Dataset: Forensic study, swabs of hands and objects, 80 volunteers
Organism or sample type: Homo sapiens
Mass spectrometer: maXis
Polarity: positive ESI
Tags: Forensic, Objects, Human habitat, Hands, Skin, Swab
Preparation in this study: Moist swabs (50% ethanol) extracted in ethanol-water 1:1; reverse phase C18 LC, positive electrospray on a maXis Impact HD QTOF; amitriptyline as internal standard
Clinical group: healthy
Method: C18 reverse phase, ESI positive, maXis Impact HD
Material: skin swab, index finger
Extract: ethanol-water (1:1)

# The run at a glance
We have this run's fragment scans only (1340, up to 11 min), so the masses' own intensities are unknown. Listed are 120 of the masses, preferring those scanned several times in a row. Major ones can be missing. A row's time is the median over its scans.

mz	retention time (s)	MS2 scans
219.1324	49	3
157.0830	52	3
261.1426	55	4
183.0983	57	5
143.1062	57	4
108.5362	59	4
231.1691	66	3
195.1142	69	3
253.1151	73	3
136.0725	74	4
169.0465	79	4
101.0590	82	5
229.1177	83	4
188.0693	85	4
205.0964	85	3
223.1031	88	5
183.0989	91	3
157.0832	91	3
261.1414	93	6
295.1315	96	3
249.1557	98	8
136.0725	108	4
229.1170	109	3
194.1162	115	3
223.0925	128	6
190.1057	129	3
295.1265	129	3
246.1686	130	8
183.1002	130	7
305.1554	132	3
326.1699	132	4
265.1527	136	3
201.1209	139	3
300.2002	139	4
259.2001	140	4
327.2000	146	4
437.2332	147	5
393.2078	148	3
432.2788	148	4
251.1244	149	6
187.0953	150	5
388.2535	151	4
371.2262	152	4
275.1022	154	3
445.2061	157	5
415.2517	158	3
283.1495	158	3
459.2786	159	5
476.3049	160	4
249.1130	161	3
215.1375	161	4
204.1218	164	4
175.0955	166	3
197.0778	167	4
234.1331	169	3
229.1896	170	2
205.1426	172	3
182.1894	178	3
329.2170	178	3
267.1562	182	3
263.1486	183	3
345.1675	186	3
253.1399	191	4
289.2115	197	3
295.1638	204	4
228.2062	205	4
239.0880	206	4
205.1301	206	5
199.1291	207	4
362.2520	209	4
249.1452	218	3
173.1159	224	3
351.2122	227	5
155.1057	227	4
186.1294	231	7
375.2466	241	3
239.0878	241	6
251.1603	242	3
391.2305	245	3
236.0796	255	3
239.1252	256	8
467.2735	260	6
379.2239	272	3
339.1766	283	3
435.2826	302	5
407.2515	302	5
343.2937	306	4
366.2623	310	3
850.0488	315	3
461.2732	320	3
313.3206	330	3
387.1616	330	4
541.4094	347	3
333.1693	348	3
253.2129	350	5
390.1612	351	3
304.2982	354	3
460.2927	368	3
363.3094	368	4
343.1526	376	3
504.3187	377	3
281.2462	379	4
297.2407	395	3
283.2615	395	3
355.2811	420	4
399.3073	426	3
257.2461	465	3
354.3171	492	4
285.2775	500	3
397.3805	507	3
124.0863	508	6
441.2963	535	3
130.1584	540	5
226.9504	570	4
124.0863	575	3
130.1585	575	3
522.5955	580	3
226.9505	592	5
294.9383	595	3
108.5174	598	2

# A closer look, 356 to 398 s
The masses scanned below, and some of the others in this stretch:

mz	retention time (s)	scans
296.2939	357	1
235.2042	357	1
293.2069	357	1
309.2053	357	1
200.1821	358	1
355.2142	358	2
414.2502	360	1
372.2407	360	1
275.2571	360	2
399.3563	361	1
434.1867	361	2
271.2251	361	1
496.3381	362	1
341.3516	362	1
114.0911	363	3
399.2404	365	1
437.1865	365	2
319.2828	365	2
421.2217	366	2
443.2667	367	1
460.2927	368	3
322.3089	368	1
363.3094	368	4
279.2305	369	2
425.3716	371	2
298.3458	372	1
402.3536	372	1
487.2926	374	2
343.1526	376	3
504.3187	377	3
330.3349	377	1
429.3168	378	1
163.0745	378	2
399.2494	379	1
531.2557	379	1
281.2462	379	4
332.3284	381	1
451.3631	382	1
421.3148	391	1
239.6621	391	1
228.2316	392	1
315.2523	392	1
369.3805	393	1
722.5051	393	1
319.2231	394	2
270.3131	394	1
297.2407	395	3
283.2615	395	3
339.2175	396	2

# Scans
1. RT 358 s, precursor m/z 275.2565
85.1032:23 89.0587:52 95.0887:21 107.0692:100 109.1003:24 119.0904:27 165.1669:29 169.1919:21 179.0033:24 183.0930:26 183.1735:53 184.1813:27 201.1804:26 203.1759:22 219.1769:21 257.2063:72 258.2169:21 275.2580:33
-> Tentative composition C16H35O3+. A better scan would help confirm this. Much of the strong signal is not assigned to this ion.

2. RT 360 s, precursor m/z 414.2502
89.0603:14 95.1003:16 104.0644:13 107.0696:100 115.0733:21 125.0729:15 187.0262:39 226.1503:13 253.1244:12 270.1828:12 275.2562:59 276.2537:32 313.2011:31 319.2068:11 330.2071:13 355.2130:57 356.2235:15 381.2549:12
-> Tentative composition C18H40NO7S+. A better scan would help confirm this.
Assigned peaks: m/z 89.0603 C4H9O2+ | m/z 107.0696 C4H11O3+ | m/z 187.0262 C4H11O6S+ | m/z 275.2562 C16H35O3+ | m/z 276.2537 C15H34NO3+ | m/z 313.2011 C17H29O5+ | m/z 330.2071 C17H32NO3S+ | m/z 355.2130 C16H35O6S+ loss of C2H5NO

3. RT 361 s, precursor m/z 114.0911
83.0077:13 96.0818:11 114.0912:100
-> Composition C6H12NO+; not identified further. A better scan would help confirm this.

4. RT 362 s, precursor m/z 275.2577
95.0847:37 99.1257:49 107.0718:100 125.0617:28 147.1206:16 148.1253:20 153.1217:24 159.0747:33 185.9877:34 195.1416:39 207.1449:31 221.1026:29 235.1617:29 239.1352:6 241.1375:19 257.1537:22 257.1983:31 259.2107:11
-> Tentative composition C16H35O3+. A better scan would help confirm this. Much of the strong signal is not assigned to this ion.

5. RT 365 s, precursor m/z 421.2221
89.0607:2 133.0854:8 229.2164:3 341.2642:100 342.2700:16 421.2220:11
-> [M+Na]+ of C18H38O7S; probably 2-[2-(2-dodecoxyethoxy)ethoxy]ethyl hydrogen sulfate, CCCCCCCCCCCCOCCOCCOCCOS(=O)(=O)O or a near isomer.
Assigned peaks: m/z 133.0854 C6H13O3+ | m/z 341.2642 C18H38NaO4+ loss of SO3 | m/z 421.2220 precursor

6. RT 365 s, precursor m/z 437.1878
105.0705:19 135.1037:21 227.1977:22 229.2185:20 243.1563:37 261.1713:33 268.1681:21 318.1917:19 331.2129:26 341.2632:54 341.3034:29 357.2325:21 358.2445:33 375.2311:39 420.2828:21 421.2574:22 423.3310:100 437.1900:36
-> Neutral losses: SO3 to 357.2325. By mass alone: 105.0705 C8H9+.

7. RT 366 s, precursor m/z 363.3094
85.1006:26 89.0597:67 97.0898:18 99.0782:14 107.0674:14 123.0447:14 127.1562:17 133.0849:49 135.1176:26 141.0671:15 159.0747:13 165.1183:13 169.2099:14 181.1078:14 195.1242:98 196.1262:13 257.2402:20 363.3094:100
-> Tentative composition C20H43O5+.

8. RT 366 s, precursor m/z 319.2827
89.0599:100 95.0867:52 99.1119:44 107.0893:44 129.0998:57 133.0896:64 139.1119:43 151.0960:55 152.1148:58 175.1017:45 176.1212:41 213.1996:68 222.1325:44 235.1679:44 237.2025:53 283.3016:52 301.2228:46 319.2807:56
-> Composition C18H39O4+; not identified further. A better scan would help confirm this. Much of the strong signal is not assigned to this ion.

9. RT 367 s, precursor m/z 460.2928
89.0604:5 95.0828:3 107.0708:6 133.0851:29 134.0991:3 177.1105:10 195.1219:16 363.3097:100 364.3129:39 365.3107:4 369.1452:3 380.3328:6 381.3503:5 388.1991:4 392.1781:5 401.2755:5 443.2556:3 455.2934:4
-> [M+NH4]+ of C20H42O8S; a weak lead is CCCCCCCCCCCCOCCOCCOCCOCCOS(=O)(=O)O or something close to it. Class: Organic sulfuric acids and derivatives.
Assigned peaks: m/z 89.0604 C4H9O2+ | m/z 107.0708 C4H11O3+ | m/z 133.0851 C6H13O3+ | m/z 177.1105 C8H17O4+ | m/z 195.1219 C8H19O5+ | m/z 363.3097 C20H43O5+ loss of H3NO3S

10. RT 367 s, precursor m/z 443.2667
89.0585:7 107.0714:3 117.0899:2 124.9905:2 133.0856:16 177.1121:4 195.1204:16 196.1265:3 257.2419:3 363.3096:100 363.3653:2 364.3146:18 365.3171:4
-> Elutes with scan 9, and the two masses fit one molecule, C20H42O8S, as [M+NH4]+ there and [M+H]+ here. [M+H]+ of C20H42O8S; probably CCCCCCCCCCCCOCCOCCOCCOCCOS(=O)(=O)O or a near isomer.
Assigned peaks: m/z 89.0585 C4H9O2+ | m/z 133.0856 C6H13O3+ | m/z 177.1121 C8H17O4+ | m/z 195.1204 C12H19S+ | m/z 363.3096 C20H43O5+ loss of SO3

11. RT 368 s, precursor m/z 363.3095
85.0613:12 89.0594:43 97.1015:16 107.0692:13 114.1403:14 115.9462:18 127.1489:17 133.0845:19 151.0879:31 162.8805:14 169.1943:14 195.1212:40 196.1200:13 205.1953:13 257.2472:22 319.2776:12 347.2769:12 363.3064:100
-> Tentative composition C20H43O5+.

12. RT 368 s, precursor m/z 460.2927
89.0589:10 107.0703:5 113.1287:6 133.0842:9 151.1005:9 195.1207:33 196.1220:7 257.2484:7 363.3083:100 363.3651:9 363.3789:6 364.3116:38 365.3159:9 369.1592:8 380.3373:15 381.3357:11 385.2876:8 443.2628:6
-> Comes out with scan 10, and the two masses fit one molecule, C20H42O8S, as [M+H]+ there and [M+NH4]+ here. [M+NH4]+ of C20H42O8S; a weak lead is CCCCCCCCCCCCOCCOCCOCCOCCOS(=O)(=O)O or something close to it. A better scan would help confirm this.
Assigned peaks: m/z 89.0589 C4H9O2+ | m/z 107.0703 C4H11O3+ | m/z 257.2484 C16H33O2+ | m/z 363.3083 C20H43O5+ loss of H3NO3S | m/z 443.2628 C20H43O8S+ loss of NH3

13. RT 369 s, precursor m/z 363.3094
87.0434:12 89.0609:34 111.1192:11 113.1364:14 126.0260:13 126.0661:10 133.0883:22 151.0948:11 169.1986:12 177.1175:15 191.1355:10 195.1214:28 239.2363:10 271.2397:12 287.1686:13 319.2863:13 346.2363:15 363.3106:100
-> Tentative composition C20H43O5+.

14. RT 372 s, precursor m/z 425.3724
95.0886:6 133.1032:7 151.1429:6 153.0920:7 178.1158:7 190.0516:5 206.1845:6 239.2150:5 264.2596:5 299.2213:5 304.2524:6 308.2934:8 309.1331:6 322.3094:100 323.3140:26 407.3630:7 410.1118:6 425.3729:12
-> C25H49N2O3+; most likely C25H48N2O3 as [M+H]+. No structure assigned. Class: Carboxylic acids and derivatives.
Assigned peaks: m/z 308.2934 C20H38NO+ | m/z 322.3094 C21H40NO+ | m/z 407.3630 C25H47N2O2+ loss of H2O | m/z 425.3729 precursor
Structure candidates, most likely first: 0.38 CCCCCCCCC=CCCCCCCCC(=O)NCCC[N+](C)(C)CC(=O)[O-] as [M+H]+ | 0.07 CCCCCCCCC=CCCCCCCCC(=O)NCCC[N+](C)(C)CC(=O)O as [M]+ | 0.55 something else

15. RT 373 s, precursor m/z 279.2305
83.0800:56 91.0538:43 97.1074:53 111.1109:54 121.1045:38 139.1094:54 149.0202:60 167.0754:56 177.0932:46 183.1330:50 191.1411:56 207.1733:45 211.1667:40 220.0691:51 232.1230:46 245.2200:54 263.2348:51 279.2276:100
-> Neutral losses: C5H8 to 211.1667. By mass alone: 91.0538 C7H7+. Commonly read as 91.0538 (benzyl or tropylium), though other structures fit.

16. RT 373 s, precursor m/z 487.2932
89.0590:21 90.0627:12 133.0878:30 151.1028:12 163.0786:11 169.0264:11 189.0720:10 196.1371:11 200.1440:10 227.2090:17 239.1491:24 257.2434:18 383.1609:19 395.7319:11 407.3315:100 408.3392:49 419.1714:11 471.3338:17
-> Composition C22H47O9S+; not identified further. A better scan would help confirm this. Much of the strong signal is not assigned to this ion.

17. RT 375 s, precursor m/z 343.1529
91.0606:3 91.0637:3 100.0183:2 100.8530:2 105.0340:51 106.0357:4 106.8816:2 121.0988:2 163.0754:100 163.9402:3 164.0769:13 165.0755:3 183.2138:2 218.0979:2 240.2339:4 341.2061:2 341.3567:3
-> Tentative composition C20H23O5+. A better scan would help confirm this.
Assigned peaks: m/z 105.0340 C7H5O+ | m/z 163.0754 C10H11O2+

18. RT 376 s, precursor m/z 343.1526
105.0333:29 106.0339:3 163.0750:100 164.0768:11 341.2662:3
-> Tentatively Di(propylene glycol) dibenzoate, CC(COCC(C)OC(=O)c1ccccc1)OC(=O)c1ccccc1 (C20H22O5, [M+H]+). A better scan would help confirm this.
Assigned peaks: m/z 105.0333 C7H5O+ | m/z 163.0750 C10H11O2+
Structure candidates for C20H22O5 [M+H]+, most likely first: 0.50 Di(propylene glycol) dibenzoate, CC(COCC(C)OC(=O)c1ccccc1)OC(=O)c1ccccc1 | 0.07 2-(2-benzoyloxypropoxy)propyl benzoate, CC(COC(=O)c1ccccc1)OCC(C)OC(=O)c1ccccc1 | 0.06 3-(3-benzoyloxypropoxy)propyl benzoate, O=C(OCCCOCCCOC(=O)c1ccccc1)c1ccccc1 | 0.37 something else

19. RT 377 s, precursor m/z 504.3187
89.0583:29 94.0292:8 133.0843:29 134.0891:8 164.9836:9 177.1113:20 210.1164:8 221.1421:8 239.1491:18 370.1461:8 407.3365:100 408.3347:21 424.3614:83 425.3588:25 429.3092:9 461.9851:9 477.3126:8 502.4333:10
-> Tentative composition C22H50NO9S+. A better scan would help confirm this.

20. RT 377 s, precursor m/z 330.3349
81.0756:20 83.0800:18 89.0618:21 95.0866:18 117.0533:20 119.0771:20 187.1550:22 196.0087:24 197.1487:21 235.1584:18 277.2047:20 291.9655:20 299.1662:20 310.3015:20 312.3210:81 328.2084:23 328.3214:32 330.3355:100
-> Tentative composition C20H44NO2+. Much of the strong signal is not assigned to this ion.

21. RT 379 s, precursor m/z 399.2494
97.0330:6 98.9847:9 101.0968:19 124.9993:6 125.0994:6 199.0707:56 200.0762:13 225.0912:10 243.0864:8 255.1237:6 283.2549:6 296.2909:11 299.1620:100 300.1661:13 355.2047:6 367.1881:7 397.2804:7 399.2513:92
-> [M+H]+ of C18H39O7P; probably Tri(butoxyethyl)phosphate, CCCCOCCOP(=O)(OCCOCCCC)OCCOCCCC or a near isomer. A better scan would help confirm this.
Assigned peaks: m/z 98.9847 H4O4P+ | m/z 101.0968 C6H13O+ | m/z 124.9993 C2H6O4P+ | m/z 299.1620 C12H28O6P+ | m/z 399.2513 precursor
Structure candidates for C18H39O7P [M+H]+, most likely first: 0.45 Tri(butoxyethyl)phosphate, CCCCOCCOP(=O)(OCCOCCCC)OCCOCCCC | 0.04 tris[1-(2-methylpropoxy)ethyl] phosphate, CC(C)COC(C)OP(=O)(OC(C)OCC(C)C)OC(C)OCC(C)C | 0.51 something else

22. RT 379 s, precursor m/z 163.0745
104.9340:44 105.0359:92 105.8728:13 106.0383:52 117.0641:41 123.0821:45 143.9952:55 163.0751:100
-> Tentative composition C10H11O2+. Much of the strong signal is not assigned to this ion.

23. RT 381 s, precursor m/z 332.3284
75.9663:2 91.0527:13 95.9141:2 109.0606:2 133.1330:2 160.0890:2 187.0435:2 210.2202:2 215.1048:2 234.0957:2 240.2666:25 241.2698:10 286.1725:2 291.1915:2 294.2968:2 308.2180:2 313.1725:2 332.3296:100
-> [M]+ of C23H42N; a weak lead is Benzyl-dimethyl-tetradecylammonium, CCCCCCCCCCCCCC[N+](C)(C)Cc1ccccc1 or something close to it.
Assigned peaks: m/z 210.2202 C14H28N+ | m/z 240.2666 C16H34N+ loss of C7H8 | m/z 332.3296 precursor

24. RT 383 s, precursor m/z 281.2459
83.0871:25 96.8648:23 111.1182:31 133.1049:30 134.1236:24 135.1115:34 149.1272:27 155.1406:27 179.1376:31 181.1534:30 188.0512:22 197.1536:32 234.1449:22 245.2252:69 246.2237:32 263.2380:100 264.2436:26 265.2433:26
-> Neutral losses: 2 H2O to 245.2252.

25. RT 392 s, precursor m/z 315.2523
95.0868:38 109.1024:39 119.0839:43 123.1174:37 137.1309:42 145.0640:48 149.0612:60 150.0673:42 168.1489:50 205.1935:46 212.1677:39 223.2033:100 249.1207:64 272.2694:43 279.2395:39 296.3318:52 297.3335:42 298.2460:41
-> Tentative composition C18H35O4+. This ion alone may not settle the call. Much of the strong signal is not assigned to this ion.

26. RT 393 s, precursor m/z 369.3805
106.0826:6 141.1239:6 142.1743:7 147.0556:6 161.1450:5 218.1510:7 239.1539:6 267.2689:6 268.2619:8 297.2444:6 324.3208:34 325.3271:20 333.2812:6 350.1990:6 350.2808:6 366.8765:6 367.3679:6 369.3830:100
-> Composition C23H49N2O+; not identified further. A better scan would help confirm this.

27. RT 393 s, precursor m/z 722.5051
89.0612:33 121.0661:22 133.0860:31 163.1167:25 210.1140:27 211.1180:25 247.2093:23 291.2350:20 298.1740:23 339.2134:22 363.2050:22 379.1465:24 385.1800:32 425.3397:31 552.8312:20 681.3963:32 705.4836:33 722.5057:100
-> Tentative composition C37H72NO12+.

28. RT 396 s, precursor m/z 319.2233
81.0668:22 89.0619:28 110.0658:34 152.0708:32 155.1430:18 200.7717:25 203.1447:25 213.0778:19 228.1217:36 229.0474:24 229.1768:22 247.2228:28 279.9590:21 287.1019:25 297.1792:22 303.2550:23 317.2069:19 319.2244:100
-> Composition C18H32NaO3+; not identified further. This ion alone may not settle the call. Much of the strong signal is not assigned to this ion.

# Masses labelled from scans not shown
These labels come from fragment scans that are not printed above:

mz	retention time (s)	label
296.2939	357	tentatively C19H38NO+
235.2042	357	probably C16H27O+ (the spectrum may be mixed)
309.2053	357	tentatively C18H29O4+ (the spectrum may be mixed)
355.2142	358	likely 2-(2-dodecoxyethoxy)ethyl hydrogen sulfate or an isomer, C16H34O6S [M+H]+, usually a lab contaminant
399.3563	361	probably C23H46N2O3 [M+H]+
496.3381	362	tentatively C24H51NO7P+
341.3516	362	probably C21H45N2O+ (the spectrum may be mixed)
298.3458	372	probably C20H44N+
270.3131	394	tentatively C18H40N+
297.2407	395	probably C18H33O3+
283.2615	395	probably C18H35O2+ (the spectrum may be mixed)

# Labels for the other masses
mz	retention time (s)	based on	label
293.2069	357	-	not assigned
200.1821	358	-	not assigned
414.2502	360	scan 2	tentatively C18H40NO7S+
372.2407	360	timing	probably [M+NH4]+ of the molecule that gives 355.2142 (likely 2-(2-dodecoxyethoxy)ethyl hydrogen sulfate or an isomer), usually a lab contaminant
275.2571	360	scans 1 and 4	tentatively C16H35O3+ (the spectrum may be mixed)
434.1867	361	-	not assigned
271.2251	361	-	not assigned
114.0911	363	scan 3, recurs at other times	probably C6H12NO+ (perhaps background, or a peak's tail)
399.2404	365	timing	probably [M+H]+ of the molecule that gives 421.2217 (C18H38O7S), usually a lab contaminant
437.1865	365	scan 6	not assigned
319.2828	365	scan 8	probably C18H39O4+ (the spectrum may be mixed)
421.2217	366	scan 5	likely 2-[2-(2-dodecoxyethoxy)ethoxy]ethyl hydrogen sulfate or an isomer, C18H38O7S [M+Na]+, usually a lab contaminant
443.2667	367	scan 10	likely CCCCCCCCCCCCOCCOCCOCCOCCOS(=O)(=O)O or an isomer, C20H42O8S [M+H]+, usually a lab contaminant
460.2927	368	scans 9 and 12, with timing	probably [M+NH4]+ of the molecule that gives 443.2667 (likely CCCCCCCCCCCCOCCOCCOCCOCCOS(=O)(=O)O or an isomer), usually a lab contaminant
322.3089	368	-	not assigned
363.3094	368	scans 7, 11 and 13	tentatively C20H43O5+
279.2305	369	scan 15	not assigned
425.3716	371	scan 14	probably C25H48N2O3 [M+H]+
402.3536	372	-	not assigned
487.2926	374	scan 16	probably C22H47O9S+ (the spectrum may be mixed), in a PEG-type series, so probably a contaminant
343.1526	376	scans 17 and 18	tentatively Di(propylene glycol) dibenzoate, C20H22O5 [M+H]+, usually a lab contaminant
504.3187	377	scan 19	tentatively C22H50NO9S+
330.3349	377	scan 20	tentatively C20H44NO2+ (the spectrum may be mixed)
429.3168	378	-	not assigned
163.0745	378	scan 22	tentatively C10H11O2+ (the spectrum may be mixed)
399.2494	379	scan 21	likely Tri(butoxyethyl)phosphate or an isomer, C18H39O7P [M+H]+, usually a lab contaminant
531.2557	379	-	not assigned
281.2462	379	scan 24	not assigned
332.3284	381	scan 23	tentatively Benzyl-dimethyl-tetradecylammonium or an isomer, C23H42N [M]+, usually a lab contaminant
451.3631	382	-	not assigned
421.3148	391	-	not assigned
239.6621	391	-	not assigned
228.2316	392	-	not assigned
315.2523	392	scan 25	tentatively C18H35O4+ (the spectrum may be mixed)
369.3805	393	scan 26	probably C23H49N2O+
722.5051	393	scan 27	tentatively C37H72NO12+
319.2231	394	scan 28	probably C18H32NaO3+ (the spectrum may be mixed)
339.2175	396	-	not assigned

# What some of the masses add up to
- At 358 s, 2 masses probably come from one molecule, likely 2-(2-dodecoxyethoxy)ethyl hydrogen sulfate or an isomer (C16H34O6S), usually a lab contaminant: 355.2142 [M+H]+ and 372.2407 [M+NH4]+.
- At 366 s, 2 masses probably come from one molecule, likely 2-[2-(2-dodecoxyethoxy)ethoxy]ethyl hydrogen sulfate or an isomer (C18H38O7S), usually a lab contaminant: 421.2217 [M+Na]+ and 399.2404 [M+H]+.
- At 367 s, 2 masses probably come from one molecule, likely CCCCCCCCCCCCOCCOCCOCCOCCOS(=O)(=O)O or an isomer (C20H42O8S), usually a lab contaminant: 443.2667 [M+H]+ and 460.2927 [M+NH4]+.